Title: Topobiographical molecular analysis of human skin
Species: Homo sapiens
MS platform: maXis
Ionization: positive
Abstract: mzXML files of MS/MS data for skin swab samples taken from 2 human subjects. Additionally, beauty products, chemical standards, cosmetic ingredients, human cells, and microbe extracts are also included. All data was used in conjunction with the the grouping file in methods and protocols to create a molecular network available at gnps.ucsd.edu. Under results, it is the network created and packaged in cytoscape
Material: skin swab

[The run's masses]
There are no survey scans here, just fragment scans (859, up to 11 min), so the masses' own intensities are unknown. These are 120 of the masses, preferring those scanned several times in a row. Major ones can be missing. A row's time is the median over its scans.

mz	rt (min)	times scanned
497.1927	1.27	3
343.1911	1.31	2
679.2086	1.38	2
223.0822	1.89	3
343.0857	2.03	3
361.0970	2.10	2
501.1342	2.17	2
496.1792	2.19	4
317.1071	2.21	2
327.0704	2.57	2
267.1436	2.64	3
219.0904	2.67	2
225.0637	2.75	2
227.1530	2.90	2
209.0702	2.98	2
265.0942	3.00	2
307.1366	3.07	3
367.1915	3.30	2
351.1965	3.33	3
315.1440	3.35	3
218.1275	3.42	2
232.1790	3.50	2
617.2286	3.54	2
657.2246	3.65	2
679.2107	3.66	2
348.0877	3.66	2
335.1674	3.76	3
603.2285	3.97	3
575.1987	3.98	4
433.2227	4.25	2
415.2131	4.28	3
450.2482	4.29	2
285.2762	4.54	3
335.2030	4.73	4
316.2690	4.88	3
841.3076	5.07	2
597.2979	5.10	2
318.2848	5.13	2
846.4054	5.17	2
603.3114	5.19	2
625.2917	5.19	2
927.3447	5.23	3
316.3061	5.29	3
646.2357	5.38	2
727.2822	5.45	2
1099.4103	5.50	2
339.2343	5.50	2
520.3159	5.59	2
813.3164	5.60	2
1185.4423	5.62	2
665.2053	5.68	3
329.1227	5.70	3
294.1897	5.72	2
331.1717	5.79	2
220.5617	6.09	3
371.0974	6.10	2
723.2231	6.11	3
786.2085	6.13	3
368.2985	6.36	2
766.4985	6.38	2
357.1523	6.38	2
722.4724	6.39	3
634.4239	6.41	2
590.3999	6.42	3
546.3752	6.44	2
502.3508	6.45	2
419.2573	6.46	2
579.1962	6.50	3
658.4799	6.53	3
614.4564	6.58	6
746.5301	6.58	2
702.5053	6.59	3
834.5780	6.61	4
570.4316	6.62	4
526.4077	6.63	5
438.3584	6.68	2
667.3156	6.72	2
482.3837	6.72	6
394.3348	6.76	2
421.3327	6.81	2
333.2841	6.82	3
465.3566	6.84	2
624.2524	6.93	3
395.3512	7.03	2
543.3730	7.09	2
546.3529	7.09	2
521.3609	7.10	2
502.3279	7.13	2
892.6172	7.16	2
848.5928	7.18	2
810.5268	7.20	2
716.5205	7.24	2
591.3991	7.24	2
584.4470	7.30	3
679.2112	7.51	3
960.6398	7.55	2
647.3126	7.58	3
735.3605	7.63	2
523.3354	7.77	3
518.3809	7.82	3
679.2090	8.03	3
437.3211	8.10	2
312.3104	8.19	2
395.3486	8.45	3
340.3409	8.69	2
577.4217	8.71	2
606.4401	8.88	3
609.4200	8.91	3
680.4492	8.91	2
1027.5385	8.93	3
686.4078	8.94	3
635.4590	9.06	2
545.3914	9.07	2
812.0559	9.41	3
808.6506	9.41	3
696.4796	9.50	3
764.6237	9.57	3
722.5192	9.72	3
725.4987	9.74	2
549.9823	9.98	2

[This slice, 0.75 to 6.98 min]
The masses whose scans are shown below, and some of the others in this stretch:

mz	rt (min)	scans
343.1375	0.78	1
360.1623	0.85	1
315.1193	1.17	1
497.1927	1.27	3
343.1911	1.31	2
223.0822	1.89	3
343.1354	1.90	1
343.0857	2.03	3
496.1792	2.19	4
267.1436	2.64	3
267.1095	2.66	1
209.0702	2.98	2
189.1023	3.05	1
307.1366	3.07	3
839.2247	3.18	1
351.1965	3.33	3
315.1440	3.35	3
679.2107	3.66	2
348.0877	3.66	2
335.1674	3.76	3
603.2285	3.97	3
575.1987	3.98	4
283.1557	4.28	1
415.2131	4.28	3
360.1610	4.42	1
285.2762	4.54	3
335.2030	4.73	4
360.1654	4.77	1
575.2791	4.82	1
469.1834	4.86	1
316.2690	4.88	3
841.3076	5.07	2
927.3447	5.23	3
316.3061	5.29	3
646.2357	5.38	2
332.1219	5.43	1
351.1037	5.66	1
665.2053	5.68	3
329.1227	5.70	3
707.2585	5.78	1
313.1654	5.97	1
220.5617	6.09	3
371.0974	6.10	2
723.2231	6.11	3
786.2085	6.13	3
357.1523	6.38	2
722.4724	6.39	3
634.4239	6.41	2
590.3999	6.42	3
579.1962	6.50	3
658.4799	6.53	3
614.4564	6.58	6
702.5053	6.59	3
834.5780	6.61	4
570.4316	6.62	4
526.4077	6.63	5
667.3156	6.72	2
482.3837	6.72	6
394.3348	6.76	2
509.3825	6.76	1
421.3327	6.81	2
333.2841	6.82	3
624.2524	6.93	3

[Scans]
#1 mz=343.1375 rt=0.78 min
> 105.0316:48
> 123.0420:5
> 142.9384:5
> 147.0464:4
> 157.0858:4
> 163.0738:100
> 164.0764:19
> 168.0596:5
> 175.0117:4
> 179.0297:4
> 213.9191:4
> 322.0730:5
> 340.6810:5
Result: Tentative composition C16H23O8+. This ion alone may not settle the call. (p = 0.59).
Annotated peaks:
- m/z 163.0738 C10H11O2+
- m/z 157.0858 C8H13O3+
- m/z 123.0420 C7H7O2+
- m/z 105.0316 C7H5O+

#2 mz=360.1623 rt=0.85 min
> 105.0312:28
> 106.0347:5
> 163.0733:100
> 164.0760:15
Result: Tentative composition C16H26NO8+. A better scan would help confirm this. (p = 0.71).
Annotated peaks:
- m/z 163.0733 C10H11O2+
- m/z 105.0312 C7H5O+

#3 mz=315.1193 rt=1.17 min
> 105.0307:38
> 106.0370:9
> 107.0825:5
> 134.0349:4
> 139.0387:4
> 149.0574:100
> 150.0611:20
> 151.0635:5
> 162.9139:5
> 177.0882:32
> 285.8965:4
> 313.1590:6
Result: [M+H]+ of C18H18O5, probably Diethylene glycol dibenzoate, O=C(OCCOCCOC(=O)c1ccccc1)c1ccccc1. A better scan would help confirm this. (p = 0.74).
Ranked candidates for C18H18O5 [M+H]+:
- Diethylene glycol dibenzoate, O=C(OCCOCCOC(=O)c1ccccc1)c1ccccc1, p=74%
- something else, p=26%
Annotated peaks:
- m/z 177.0882 C11H13O2+
- m/z 149.0574 C9H9O2+ (*CCOC(=O)c1ccccc1)
- m/z 139.0387 C7H7O3+

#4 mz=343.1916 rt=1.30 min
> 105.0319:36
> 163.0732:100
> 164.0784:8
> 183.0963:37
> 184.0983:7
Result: Tentative composition C21H27O4+. (p = 0.88).
Annotated peaks:
- m/z 163.0732 C10H11O2+
- m/z 105.0319 C7H5O+

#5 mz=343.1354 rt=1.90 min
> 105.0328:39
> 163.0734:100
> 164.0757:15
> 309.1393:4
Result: Tentative composition C16H23O8+. This ion alone may not settle the call. (p = 0.69).
Annotated peaks:
- m/z 163.0734 C10H11O2+
- m/z 105.0328 C7H5O+

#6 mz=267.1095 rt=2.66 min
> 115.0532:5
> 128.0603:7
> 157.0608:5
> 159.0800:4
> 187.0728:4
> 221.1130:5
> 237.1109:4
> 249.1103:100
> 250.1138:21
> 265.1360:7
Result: Tentative composition C14H16N2NaO2+. This ion alone may not settle the call. Some main peaks are unassigned, so the spectrum may be mixed.

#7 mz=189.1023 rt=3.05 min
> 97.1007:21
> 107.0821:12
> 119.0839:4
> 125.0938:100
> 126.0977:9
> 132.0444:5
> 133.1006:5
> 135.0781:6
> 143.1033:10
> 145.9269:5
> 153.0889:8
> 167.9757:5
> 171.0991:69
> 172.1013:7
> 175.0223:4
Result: Tentative composition C11H13N2O+. The call may need more than this one scan. Some main peaks are unassigned, so the spectrum may be mixed.

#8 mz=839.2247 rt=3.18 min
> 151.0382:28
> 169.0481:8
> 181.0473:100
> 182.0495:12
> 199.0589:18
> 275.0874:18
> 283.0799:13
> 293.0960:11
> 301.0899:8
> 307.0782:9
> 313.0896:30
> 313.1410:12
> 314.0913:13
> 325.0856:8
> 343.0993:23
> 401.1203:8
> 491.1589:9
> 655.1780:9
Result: Tentative composition C37H43O22+. (p = 0.58).
Annotated peaks:
- m/z 491.1589 C17H31O16+
- m/z 401.1203 C21H21O8+
- m/z 343.0993 C15H19O9+
- m/z 325.0856 C22H13O3+
- m/z 313.1410 C19H21O4+
- m/z 313.0896 C14H17O8+
- m/z 307.0782 C15H15O7+
- m/z 301.0899 C13H17O8+
- m/z 293.0960 C22H13O+
- m/z 283.0799 C13H15O7+
- m/z 275.0874 C15H15O5+
- m/z 199.0589 C9H11O5+
- m/z 181.0473 C9H9O4+
- m/z 169.0481 C8H9O4+
- m/z 151.0382 C8H7O3+

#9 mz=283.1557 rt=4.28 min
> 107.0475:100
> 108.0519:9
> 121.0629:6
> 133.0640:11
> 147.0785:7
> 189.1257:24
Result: Tentative composition C15H23O5+. (p = 0.61).
Annotated peaks:
- m/z 189.1257 C13H17O+ (C2H6O4 lost)
- m/z 147.0785 C10H11O+
- m/z 133.0640 C9H9O+
- m/z 121.0629 C8H9O+
- m/z 107.0475 C7H7O+

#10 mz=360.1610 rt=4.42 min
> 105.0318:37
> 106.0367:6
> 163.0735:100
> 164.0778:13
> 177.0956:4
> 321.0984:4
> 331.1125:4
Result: Likely formula C16H22O8 ([M+NH4]+, ion C16H26NO8+). A better scan would help confirm this. (p = 0.71).
Annotated peaks:
- m/z 163.0735 C10H11O2+
- m/z 105.0318 C7H5O+

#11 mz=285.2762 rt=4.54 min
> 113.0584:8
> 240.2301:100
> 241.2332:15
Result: Tentative composition C18H37O2+. A better scan would help confirm this.

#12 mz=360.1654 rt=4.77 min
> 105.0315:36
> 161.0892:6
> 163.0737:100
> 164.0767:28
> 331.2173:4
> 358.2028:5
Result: Likely formula C16H22O8 ([M+NH4]+, ion C16H26NO8+). A better scan would help confirm this. (p = 0.73).
Annotated peaks:
- m/z 163.0737 C10H11O2+
- m/z 105.0315 C7H5O+

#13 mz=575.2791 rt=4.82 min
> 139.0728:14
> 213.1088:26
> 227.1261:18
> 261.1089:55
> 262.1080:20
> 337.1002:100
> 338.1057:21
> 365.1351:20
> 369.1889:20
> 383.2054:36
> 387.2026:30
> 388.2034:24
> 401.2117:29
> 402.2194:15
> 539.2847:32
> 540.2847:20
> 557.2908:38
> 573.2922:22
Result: Tentative composition C27H39N6O8+. The call may need more than this one scan. (p = 0.61).
Ranked candidates for C27H38N6O8 [M+H]+:
- CC(NC(=O)CNC(=O)C1CCCN1C(=O)C1CCCN1C(=O)C(N)Cc1ccccc1)C(=O)NC(CO)C(=O)O (in silico), p=8%
- NC(=O)CCC(NC(=O)C1CCCN1C(=O)C1CCCN1C(=O)C(N)Cc1ccccc1)C(=O)NC(CO)C(=O)O, p=4%
- something else, p=88%
Annotated peaks:
- m/z 337.1002 C15H17N2O7+

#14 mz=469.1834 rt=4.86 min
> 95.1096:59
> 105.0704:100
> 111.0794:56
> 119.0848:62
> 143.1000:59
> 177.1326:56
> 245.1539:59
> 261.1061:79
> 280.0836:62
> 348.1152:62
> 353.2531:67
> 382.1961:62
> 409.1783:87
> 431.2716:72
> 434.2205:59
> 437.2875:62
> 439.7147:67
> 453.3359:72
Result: Tentative composition C24H30NaO8+. A better scan would help confirm this.

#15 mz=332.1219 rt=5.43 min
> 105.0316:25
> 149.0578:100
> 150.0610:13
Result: [M+Na]+ of C15H15N7O; a weak lead is Sapanisertib, CC(C)n1nc(-c2ccc3oc(N)nc3c2)c2c(N)ncnc21 or something close to it. A better scan would help confirm this. (p = 0.69).
Ranked candidates for C15H15N7O [M+Na]+:
- Sapanisertib, CC(C)n1nc(-c2ccc3oc(N)nc3c2)c2c(N)ncnc21, p=38%
- something else, p=62%

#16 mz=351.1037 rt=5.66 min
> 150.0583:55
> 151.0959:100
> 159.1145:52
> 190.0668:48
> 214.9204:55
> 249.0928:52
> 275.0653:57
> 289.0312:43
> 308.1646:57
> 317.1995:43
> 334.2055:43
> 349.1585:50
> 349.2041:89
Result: Tentative composition C16H16N4NaO4+. This ion alone may not settle the call.

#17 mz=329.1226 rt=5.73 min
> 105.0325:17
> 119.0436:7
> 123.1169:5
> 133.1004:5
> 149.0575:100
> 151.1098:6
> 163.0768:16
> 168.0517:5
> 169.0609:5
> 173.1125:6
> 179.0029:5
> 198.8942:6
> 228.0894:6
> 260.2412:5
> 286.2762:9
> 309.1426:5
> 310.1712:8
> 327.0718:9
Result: Likely formula C16H16N4O4 ([M+H]+, ion C16H17N4O4+). A better scan would help confirm this. (p = 0.72).
Annotated peaks:
- m/z 169.0609 C7H9N2O3+
- m/z 133.1004 C10H13+
- m/z 119.0436 C3H7N2O3+
- m/z 105.0325 C7H5O+

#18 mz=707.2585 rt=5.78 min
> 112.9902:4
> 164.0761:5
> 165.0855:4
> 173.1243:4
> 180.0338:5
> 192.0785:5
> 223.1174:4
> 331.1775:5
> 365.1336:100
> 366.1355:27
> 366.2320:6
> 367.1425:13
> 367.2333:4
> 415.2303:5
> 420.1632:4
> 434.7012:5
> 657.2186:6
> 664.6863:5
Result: Tentative composition C32H44NaO16+. A better scan would help confirm this. (p = 0.75).
Annotated peaks:
- m/z 223.1174 C9H19O6+

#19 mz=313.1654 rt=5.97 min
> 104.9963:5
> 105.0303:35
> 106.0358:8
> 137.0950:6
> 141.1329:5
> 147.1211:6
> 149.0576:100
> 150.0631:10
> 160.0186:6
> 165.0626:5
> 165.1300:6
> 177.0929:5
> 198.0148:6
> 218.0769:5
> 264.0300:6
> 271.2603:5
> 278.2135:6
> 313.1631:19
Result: Tentative composition C17H21N4O2+. A better scan would help confirm this. (p = 0.71).
Ranked candidates for C17H20N4O2 [M+H]+:
- c1cnc(N2CCN(Cc3ccc4c(c3)OCCO4)CC2)nc1, p=24%
- something else, p=76%
Annotated peaks:
- m/z 313.1631 precursor
- m/z 137.0950 C9H13O+

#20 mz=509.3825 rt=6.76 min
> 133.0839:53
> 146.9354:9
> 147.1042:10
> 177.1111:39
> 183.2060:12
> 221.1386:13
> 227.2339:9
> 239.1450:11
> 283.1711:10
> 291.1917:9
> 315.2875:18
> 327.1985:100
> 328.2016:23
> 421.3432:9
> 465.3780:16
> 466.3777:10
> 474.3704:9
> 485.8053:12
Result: Tentative composition C30H53O6+. A better scan would help confirm this.

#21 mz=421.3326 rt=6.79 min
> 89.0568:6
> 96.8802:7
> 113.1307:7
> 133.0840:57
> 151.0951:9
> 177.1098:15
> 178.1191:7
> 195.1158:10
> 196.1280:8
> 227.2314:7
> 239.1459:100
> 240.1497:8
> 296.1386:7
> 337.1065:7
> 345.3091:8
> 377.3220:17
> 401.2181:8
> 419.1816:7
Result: Tentative composition C26H45O4+. A better scan would help confirm this. Some main peaks are unassigned, so the spectrum may be mixed.

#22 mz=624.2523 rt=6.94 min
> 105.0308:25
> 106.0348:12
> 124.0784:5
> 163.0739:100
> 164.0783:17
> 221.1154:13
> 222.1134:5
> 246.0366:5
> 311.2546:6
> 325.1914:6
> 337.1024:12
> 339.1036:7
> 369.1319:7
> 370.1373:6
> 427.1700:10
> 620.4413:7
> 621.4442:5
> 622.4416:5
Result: Tentative composition C26H42NO16+. A better scan would help confirm this. (p = 0.79).
Annotated peaks:
- m/z 427.1700 C24H27O7+
- m/z 337.1024 C20H17O5+
- m/z 325.1914 C25H25+
- m/z 311.2546 C19H35O3+
- m/z 246.0366 C12H8NO5+
- m/z 222.1134 C12H16NO3+
- m/z 221.1154 C13H17O3+
- m/z 163.0739 C10H11O2+

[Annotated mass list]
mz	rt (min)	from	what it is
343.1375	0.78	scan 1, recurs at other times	tentatively C16H23O8+ (perhaps background, or a peak's tail)
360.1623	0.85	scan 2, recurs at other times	tentatively C16H26NO8+ (perhaps background, or a peak's tail)
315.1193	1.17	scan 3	likely Diethylene glycol dibenzoate, C18H18O5 [M+H]+, usually a lab contaminant
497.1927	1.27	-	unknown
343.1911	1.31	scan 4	tentatively C21H27O4+
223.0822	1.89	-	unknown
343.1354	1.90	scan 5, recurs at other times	tentatively C16H23O8+ (perhaps background, or a peak's tail)
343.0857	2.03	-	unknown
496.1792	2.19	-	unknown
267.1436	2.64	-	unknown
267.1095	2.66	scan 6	tentatively C14H16N2NaO2+ (the spectrum may be mixed)
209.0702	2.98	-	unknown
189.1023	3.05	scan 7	tentatively C11H13N2O+ (the spectrum may be mixed)
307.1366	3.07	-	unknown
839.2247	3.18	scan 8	tentatively C37H43O22+
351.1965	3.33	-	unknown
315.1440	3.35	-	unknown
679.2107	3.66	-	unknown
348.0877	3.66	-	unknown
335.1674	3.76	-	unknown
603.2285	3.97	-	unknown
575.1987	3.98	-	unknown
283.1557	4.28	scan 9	tentatively C15H23O5+
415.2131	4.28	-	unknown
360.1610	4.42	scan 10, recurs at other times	probably C16H22O8 [M+NH4]+ (perhaps background, or a peak's tail)
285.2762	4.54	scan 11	tentatively C18H37O2+
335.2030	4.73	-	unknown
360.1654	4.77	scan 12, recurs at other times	probably C16H22O8 [M+NH4]+ (perhaps background, or a peak's tail)
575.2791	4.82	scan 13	tentatively C27H39N6O8+
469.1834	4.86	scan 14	tentatively C24H30NaO8+
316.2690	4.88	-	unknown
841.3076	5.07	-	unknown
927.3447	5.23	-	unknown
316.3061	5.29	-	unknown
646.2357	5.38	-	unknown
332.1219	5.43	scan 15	tentatively Sapanisertib or an isomer, C15H15N7O [M+Na]+
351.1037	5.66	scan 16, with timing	probably [M+Na]+ of the molecule that gives 329.1227 (C16H16N4O4)
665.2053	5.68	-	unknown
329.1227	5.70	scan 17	probably C16H16N4O4 [M+H]+
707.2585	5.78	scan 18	tentatively C32H44NaO16+
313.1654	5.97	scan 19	tentatively C17H21N4O2+
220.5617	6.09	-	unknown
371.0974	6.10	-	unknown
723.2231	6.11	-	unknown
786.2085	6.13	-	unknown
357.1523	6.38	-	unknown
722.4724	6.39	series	likely an ethoxylated polymer, one of a series 44.026 Da apart in neutral mass
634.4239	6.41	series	likely an ethoxylated polymer, one of a series 44.026 Da apart in neutral mass
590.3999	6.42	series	likely an ethoxylated polymer, one of a series 44.026 Da apart in neutral mass
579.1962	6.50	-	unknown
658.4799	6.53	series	likely an ethoxylated polymer, one of a series 44.026 Da apart in neutral mass
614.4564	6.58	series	likely an ethoxylated polymer, one of a series 44.026 Da apart in neutral mass
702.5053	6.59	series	likely an ethoxylated polymer, one of a series 44.026 Da apart in neutral mass
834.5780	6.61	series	likely an ethoxylated polymer, one of a series 44.026 Da apart in neutral mass
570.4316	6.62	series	likely an ethoxylated polymer, one of a series 44.026 Da apart in neutral mass
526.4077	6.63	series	likely an ethoxylated polymer, one of a series 44.026 Da apart in neutral mass
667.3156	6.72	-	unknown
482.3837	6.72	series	likely an ethoxylated polymer, one of a series 44.026 Da apart in neutral mass
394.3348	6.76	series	likely an ethoxylated polymer, one of a series 44.026 Da apart in neutral mass
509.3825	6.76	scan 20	tentatively C30H53O6+, in a PEG-type series, so probably a contaminant
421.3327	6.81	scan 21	tentatively C26H45O4+ (the spectrum may be mixed), in a PEG-type series, so probably a contaminant
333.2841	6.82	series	likely an ethoxylated polymer, one of a series 44.026 Da apart in neutral mass
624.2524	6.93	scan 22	tentatively C26H42NO16+

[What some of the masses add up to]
- At 5.70 min, 2 masses probably come from one molecule, C16H16N4O4: 329.1227 [M+H]+ and 351.1037 [M+Na]+.